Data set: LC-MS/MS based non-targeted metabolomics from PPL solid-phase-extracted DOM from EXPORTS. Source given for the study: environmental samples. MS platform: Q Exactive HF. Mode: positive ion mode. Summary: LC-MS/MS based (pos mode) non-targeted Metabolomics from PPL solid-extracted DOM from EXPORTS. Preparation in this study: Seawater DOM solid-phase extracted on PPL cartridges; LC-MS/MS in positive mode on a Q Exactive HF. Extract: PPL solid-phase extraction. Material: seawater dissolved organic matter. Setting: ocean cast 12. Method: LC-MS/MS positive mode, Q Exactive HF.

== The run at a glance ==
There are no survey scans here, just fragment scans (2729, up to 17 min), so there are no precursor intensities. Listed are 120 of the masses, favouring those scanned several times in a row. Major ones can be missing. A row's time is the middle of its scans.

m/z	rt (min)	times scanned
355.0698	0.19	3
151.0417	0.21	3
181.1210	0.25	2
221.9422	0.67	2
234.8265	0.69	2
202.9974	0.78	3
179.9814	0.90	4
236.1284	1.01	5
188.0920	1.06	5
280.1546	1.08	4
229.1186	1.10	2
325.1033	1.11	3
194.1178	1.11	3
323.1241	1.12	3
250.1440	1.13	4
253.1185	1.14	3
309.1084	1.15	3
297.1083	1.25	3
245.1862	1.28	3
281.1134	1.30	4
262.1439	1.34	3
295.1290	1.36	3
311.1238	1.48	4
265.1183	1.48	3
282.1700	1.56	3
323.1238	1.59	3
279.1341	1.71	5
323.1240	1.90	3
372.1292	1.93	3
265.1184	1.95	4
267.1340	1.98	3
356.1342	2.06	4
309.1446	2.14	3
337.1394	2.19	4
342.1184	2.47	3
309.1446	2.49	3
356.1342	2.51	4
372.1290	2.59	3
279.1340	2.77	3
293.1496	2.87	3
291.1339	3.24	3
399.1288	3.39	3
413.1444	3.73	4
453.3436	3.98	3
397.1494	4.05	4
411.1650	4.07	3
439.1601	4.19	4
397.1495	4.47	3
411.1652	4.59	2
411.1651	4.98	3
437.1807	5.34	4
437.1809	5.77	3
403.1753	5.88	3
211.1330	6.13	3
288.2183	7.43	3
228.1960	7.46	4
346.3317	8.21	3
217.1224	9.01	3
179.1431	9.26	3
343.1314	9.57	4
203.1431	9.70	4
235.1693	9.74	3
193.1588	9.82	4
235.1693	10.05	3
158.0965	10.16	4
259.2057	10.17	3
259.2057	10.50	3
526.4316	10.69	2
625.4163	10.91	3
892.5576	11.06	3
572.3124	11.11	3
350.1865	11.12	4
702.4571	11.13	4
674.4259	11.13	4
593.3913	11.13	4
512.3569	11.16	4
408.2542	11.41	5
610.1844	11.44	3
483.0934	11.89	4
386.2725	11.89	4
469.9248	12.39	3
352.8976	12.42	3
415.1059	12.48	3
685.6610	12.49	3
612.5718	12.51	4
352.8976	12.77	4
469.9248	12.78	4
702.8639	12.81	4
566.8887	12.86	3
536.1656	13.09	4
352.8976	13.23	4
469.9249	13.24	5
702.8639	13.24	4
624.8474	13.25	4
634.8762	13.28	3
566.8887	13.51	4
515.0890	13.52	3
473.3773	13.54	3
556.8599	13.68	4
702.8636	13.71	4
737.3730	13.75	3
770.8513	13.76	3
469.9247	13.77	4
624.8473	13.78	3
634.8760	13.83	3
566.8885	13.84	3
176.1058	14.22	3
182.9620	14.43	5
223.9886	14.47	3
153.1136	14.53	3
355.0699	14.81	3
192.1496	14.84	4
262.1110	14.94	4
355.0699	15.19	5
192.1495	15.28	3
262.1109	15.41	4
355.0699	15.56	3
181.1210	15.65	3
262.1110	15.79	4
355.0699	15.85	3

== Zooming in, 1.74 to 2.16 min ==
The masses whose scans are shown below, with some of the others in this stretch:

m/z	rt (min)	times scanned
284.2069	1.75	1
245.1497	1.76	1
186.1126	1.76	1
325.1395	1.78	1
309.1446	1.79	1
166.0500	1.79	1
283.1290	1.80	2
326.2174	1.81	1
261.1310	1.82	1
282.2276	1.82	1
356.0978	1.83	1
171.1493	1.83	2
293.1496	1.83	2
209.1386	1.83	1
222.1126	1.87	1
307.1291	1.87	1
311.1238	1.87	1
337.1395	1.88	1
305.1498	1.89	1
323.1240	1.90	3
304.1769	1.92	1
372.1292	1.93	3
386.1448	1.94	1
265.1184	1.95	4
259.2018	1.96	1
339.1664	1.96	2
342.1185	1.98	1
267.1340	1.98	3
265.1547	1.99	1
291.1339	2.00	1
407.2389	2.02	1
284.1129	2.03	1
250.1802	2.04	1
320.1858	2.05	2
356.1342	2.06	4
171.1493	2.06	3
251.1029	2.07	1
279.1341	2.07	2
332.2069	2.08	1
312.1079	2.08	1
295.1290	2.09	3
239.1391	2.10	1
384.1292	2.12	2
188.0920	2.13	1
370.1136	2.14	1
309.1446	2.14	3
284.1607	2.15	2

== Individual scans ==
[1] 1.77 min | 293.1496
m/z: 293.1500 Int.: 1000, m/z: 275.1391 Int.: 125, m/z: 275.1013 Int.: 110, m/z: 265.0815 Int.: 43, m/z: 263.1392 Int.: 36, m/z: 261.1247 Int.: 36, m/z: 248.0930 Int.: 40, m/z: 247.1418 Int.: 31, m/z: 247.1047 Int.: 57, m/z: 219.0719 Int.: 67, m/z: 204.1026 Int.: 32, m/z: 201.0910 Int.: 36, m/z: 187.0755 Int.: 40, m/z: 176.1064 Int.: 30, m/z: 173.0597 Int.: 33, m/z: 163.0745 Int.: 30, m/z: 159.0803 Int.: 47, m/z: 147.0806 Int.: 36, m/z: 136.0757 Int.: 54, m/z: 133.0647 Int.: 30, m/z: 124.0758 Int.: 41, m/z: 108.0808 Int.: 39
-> Precursor loses H2O to 275.1391, CH2O to 263.1392, CH4O to 261.1247, C2H7N to 248.0930. Best ion formula, uncertain: C15H21N2O4+. Confidence 0.81.

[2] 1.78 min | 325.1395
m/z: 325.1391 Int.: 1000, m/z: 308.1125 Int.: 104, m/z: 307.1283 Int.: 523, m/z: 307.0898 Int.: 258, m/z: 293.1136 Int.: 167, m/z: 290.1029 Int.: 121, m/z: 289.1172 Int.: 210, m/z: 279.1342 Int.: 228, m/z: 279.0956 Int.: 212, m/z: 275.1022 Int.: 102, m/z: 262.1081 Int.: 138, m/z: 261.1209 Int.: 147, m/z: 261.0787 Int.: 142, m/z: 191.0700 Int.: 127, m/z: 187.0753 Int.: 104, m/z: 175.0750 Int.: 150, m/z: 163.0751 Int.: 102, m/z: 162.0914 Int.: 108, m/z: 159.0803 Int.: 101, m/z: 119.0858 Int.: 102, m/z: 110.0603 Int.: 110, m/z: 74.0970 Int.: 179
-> Precursor loses CH4O to 293.1136, H2O + NH3 to 290.1029, CH2O2 to 279.1342. The ion is C15H21N2O6+. This scan alone may not settle the call. Confidence 0.95.

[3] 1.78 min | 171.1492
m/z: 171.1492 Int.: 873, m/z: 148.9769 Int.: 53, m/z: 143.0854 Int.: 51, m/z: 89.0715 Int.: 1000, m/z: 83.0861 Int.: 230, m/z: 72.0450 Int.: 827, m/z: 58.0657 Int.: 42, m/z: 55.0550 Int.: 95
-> C9H19N2O+; most likely C9H18N2O as [M+H]+. No structure assigned. Confidence 0.89.
Possible structures for C9H18N2O [M+H]+ (probability): 3-Cyclohexyl-1,1-dimethylurea, CN(C)C(=O)NC1CCCCC1, p=0.14; other, p=0.86

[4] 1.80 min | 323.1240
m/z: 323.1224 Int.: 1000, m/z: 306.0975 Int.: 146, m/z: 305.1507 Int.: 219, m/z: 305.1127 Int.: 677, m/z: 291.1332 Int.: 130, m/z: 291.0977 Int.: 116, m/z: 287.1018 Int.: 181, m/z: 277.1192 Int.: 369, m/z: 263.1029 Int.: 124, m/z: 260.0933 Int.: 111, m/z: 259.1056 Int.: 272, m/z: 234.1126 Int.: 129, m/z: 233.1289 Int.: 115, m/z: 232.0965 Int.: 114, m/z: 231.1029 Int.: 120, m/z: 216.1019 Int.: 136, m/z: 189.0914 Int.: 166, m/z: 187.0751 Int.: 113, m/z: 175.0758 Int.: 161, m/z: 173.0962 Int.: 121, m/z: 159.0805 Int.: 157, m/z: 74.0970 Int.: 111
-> Precursor loses NH3 to 306.0975, CH4O to 291.0977, CH2O2 to 277.1192, C2H4O2 to 263.1029. Low-mass fragments fit 173.0962 C12H13O+, 159.0805 C11H11O+, 74.0970 C4H12N+. No confident formula. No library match.

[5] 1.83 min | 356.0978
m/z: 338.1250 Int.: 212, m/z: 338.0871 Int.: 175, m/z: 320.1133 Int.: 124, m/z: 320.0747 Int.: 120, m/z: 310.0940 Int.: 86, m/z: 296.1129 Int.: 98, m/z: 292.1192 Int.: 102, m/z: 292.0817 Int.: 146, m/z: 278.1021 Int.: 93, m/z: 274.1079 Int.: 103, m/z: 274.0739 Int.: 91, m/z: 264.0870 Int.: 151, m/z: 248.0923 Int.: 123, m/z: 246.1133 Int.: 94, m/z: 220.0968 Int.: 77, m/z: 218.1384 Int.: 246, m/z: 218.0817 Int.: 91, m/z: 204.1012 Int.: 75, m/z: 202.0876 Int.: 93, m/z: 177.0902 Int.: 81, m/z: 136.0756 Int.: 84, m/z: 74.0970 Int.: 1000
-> Precursor loses H2O to 338.0871, CH2O2 + H2O to 292.0817. Best ion formula, uncertain: C15H18NO9+. Confidence 0.85.

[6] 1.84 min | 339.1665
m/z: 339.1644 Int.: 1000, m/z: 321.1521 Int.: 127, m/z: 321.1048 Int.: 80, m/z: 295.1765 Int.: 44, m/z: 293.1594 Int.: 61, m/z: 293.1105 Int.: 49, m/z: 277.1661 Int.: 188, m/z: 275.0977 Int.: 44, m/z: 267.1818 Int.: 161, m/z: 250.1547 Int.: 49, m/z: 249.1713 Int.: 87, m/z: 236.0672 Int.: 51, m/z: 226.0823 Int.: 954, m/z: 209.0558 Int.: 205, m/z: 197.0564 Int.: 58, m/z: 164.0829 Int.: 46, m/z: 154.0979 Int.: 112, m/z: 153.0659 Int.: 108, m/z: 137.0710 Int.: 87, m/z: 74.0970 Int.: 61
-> Low-mass fragments fit 154.0979 C7H12N3O+, 137.0710 C7H9N2O+, 74.0970 C4H12N+. No confident formula. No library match.

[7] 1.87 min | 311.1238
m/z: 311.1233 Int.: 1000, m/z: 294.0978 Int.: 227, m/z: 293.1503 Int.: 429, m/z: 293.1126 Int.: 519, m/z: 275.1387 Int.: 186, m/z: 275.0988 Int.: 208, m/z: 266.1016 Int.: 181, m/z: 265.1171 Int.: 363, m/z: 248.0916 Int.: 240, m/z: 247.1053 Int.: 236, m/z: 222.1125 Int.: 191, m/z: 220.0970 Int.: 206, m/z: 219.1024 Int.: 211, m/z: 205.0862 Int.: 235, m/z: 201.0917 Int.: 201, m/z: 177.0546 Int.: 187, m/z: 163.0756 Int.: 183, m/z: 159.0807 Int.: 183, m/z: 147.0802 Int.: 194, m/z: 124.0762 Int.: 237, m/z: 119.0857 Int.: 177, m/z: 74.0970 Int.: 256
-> Precursor loses NH3 to 294.0978. Best ion formula, uncertain: C14H19N2O6+. Confidence 0.57.

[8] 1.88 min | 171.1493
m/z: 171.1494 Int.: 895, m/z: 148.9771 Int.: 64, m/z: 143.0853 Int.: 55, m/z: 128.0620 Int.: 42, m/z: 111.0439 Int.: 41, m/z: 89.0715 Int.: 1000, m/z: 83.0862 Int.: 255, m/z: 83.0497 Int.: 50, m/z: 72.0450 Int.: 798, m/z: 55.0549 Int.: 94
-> C9H19N2O+; most likely C9H18N2O as [M+H]+. No structure assigned. Confidence 0.88.
Possible structures for C9H18N2O [M+H]+ (probability): 3-Cyclohexyl-1,1-dimethylurea, CN(C)C(=O)NC1CCCCC1, p=0.14; other, p=0.86

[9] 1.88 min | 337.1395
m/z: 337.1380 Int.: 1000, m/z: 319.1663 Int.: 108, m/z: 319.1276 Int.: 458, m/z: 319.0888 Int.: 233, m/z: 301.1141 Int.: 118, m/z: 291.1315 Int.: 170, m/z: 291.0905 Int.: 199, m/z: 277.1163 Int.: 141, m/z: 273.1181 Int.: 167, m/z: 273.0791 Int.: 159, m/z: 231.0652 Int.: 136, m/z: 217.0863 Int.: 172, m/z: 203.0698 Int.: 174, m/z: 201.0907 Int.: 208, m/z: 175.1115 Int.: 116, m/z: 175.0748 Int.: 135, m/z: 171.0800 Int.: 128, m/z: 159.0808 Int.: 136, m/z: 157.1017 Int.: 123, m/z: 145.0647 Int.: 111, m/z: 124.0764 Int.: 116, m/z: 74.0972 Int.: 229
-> Low-mass fragments fit 124.0764 C7H10NO+. No confident formula. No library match.

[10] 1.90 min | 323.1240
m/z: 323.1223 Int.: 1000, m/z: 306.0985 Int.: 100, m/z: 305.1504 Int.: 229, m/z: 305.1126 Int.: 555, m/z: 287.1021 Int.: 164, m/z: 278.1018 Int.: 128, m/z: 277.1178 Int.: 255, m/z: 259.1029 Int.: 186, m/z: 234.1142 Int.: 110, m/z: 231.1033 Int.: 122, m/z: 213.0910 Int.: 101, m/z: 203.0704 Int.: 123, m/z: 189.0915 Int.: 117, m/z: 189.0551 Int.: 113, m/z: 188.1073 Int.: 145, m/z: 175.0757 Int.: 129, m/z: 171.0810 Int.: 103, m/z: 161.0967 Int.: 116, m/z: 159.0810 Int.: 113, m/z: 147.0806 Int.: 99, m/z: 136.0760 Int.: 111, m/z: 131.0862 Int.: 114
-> Precursor loses NH3 to 306.0985. Low-mass fragments fit 147.0806 C10H11O+, 136.0760 C8H10NO+, 131.0862 C10H11+. Often a marker: 136.0760 (tyrosine immonium); isomers are possible. No confident formula. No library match.

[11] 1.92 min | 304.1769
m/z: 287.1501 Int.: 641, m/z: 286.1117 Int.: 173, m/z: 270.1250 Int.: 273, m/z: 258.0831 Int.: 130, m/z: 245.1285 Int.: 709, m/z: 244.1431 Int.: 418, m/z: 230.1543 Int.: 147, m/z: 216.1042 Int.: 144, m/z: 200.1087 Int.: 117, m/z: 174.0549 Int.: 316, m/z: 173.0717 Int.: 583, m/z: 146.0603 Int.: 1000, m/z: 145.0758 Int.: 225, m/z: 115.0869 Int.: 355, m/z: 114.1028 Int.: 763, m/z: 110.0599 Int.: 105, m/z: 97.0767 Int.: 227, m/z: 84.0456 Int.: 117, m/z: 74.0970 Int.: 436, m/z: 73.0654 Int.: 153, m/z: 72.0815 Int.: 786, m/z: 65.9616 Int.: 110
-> Precursor loses NH3 to 287.1501. Best ion formula, uncertain: C15H22N5O2+. Confidence 0.65.
Possible structures for C15H21N5O2 [M+H]+ (probability): N=C(N)NCCCCNC(=O)CC1C(=O)Nc2ccccc21 (in silico), p=0.11; N=C(N)NCCCCNC(=O)Cc1c[nH]c2ccc(O)cc12 (in silico), p=0.04; other, p=0.85

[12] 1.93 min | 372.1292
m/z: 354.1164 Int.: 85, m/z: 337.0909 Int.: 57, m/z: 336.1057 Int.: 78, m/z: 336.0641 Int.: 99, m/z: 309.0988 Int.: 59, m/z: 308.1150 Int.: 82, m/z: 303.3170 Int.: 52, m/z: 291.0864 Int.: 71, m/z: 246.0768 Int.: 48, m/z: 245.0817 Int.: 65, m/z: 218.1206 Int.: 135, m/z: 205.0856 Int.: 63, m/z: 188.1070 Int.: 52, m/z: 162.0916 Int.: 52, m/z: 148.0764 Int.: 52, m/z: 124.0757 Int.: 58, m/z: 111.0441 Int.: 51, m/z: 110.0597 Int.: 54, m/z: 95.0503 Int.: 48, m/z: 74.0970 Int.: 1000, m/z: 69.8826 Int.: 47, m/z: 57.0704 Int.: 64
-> Best ion formula, uncertain: C16H22NO9+. Confidence 0.81.

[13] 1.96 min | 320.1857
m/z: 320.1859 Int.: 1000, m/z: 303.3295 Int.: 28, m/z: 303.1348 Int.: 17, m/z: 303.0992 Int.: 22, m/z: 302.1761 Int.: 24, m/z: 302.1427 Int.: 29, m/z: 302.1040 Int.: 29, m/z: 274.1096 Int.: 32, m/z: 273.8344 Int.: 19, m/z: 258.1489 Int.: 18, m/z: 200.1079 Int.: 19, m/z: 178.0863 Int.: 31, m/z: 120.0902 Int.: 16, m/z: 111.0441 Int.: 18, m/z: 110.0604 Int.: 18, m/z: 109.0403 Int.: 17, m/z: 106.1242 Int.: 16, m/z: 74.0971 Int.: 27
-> Precursor loses H2O to 302.1761. Best ion formula, uncertain: C18H26NO4+.

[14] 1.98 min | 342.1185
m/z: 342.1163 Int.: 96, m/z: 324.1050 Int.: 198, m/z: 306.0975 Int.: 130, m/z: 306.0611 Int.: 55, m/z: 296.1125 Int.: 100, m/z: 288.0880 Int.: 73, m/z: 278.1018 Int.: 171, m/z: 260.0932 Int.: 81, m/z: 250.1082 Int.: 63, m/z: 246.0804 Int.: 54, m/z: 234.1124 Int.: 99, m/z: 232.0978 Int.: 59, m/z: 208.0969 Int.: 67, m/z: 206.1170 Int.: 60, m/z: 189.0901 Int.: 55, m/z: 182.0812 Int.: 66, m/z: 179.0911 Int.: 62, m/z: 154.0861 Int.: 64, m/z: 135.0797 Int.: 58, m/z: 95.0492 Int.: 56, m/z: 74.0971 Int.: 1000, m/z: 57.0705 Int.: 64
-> Precursor loses 2 H2O to 306.0975. C15H20NO8+; most likely C15H19NO8 as [M+H]+. No structure assigned. Confidence 0.86.

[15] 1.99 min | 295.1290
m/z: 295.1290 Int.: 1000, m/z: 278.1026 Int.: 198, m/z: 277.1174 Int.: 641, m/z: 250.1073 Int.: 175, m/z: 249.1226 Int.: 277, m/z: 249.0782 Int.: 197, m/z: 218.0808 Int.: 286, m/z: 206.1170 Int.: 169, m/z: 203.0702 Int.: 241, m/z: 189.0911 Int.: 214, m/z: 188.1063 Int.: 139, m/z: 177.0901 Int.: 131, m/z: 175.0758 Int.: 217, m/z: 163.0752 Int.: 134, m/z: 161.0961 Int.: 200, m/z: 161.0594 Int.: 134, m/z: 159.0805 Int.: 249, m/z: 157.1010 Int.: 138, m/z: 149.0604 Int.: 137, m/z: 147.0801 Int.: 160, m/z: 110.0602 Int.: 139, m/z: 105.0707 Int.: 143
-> Precursor loses NH3 to 278.1026, CH3NO to 250.1073. C14H19N2O5+; most likely C14H18N2O5 as [M+H]+. No structure assigned. Confidence 0.74.
Possible structures for C14H18N2O5 [M+H]+ (probability): NC(=O)C(CCC(=O)O)N1C(=O)C2C3CCC(C3)C2C1=O, p=0.13; NC(=O)CCC(C(=O)O)N1C(=O)C2C3CCC(C3)C2C1=O, p=0.09; other, p=0.78

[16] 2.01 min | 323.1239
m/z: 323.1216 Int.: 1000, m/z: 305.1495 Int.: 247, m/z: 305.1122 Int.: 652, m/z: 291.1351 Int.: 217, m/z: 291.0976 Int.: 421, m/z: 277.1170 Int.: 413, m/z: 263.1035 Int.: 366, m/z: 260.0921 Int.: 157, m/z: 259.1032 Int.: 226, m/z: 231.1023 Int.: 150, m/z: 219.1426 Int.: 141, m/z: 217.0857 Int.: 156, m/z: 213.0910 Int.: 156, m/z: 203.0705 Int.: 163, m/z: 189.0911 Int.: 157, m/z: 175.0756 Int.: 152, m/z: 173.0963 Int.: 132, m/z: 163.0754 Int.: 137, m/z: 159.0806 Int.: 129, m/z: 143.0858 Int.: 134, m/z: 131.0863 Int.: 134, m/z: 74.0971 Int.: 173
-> Precursor loses CH4O to 291.0976, C2H4O2 to 263.1035. Low-mass fragments fit 173.0963 C12H13O+, 159.0806 C11H11O+, 143.0858 C11H11+, 131.0863 C10H11+, 74.0971 C4H12N+. No confident formula. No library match.

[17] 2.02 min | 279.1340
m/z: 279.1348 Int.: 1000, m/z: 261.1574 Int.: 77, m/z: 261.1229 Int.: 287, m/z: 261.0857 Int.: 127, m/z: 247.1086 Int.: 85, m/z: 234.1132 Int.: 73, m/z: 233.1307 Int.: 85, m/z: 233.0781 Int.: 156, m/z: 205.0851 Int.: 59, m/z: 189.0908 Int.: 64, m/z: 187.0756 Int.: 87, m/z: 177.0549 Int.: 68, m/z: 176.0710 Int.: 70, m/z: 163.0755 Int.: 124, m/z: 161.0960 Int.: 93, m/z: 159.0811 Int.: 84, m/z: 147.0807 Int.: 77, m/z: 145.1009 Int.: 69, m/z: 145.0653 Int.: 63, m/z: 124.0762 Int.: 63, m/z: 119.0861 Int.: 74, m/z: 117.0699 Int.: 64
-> Precursor loses CH4O to 247.1086, CH3NO to 234.1132. Best ion formula, uncertain: C14H19N2O4+. This scan alone may not settle the call. Confidence 0.85.
Possible structures for C14H18N2O4 [M+H]+ (probability): alpha-ribazole, Cc1cc2ncn(C3OC(CO)C(O)C3O)c2cc1C, p=0.17; C=CCC1(C(C)C#CC(C)O)C(=O)NC(=O)N(C)C1=O, p=0.04; other, p=0.79

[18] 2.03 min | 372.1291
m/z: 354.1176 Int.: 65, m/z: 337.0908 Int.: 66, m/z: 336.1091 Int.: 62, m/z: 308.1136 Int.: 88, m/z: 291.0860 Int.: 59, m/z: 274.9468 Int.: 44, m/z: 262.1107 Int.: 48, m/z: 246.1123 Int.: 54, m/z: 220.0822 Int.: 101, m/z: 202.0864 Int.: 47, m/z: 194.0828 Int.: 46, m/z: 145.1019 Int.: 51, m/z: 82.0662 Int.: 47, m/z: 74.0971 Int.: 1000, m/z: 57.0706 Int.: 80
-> C16H22NO9+; most likely C16H21NO9 as [M+H]+. No structure assigned. This scan alone may not settle the call. Confidence 0.78.

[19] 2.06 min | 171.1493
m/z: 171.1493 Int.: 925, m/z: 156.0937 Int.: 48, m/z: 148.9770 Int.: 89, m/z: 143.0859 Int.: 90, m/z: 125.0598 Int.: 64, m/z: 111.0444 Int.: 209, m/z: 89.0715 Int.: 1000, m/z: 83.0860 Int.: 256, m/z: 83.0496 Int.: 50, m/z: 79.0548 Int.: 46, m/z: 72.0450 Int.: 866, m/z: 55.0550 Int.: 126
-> C9H19N2O+; most likely C9H18N2O as [M+H]+. No structure assigned. Confidence 0.87.
Possible structures for C9H18N2O [M+H]+ (probability): 3-Cyclohexyl-1,1-dimethylurea, CN(C)C(=O)NC1CCCCC1, p=0.14; other, p=0.86

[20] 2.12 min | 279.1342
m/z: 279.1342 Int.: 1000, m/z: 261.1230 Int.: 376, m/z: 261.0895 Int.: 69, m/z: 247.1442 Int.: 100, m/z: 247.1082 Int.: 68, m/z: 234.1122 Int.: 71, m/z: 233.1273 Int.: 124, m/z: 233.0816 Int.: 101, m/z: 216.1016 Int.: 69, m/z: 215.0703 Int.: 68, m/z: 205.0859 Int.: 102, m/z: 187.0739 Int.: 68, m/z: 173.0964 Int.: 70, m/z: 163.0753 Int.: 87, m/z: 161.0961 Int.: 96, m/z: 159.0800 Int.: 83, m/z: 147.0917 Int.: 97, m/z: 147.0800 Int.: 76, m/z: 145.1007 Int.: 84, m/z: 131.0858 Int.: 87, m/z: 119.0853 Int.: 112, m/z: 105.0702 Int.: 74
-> Precursor loses CH4O to 247.1082, C5H8O4 to 147.0917. Best ion formula, uncertain: C14H19N2O4+. Confidence 0.56.

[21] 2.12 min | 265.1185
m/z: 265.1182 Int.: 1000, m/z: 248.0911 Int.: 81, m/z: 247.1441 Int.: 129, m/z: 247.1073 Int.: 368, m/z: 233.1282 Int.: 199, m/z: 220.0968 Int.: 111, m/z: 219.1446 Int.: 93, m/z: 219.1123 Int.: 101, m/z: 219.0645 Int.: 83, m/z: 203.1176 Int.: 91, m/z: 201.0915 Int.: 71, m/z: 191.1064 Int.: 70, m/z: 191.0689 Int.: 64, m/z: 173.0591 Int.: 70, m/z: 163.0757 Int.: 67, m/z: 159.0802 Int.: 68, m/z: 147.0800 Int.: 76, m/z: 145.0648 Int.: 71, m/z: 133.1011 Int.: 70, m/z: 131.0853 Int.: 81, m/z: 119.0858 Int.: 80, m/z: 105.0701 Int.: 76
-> Precursor loses CH3NO to 220.0968. The ion is C13H17N2O4+.

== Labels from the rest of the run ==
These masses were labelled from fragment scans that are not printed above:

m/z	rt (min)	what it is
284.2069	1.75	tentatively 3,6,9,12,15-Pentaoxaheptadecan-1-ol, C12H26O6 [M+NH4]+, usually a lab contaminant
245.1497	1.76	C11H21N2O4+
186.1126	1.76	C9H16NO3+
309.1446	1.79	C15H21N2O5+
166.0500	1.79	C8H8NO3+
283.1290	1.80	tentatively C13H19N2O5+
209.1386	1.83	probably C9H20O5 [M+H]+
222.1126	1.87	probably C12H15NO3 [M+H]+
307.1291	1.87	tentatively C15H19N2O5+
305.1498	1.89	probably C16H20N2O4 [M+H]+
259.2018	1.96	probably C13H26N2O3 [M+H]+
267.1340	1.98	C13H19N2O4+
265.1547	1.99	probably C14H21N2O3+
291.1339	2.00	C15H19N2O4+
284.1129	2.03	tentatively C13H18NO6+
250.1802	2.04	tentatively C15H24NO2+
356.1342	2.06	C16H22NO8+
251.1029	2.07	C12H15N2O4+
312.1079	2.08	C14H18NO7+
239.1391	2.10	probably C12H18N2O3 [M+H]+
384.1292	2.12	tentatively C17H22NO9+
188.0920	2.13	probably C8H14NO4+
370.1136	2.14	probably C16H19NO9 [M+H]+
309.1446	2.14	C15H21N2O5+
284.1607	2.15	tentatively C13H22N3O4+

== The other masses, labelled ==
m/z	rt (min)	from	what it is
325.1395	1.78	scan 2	probably C15H21N2O6+
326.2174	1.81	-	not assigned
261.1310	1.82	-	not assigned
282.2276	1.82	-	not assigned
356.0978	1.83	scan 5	tentatively C15H18NO9+
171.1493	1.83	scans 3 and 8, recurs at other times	probably C9H18N2O [M+H]+ (perhaps background, or a peak's tail)
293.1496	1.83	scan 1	tentatively C15H21N2O4+
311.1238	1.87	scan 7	tentatively C14H19N2O6+
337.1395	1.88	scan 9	not assigned
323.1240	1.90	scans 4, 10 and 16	not assigned
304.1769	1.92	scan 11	tentatively C15H22N5O2+
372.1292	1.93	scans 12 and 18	probably C16H21NO9 [M+H]+
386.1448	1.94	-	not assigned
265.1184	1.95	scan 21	probably C13H17N2O4+
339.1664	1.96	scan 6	not assigned
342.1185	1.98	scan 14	probably C15H19NO8 [M+H]+
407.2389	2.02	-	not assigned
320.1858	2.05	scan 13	tentatively C18H26NO4+
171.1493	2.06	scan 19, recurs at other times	probably C9H18N2O [M+H]+ (perhaps background, or a peak's tail)
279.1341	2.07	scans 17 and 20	tentatively C14H19N2O4+
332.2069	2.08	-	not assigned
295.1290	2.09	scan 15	probably C14H18N2O5 [M+H]+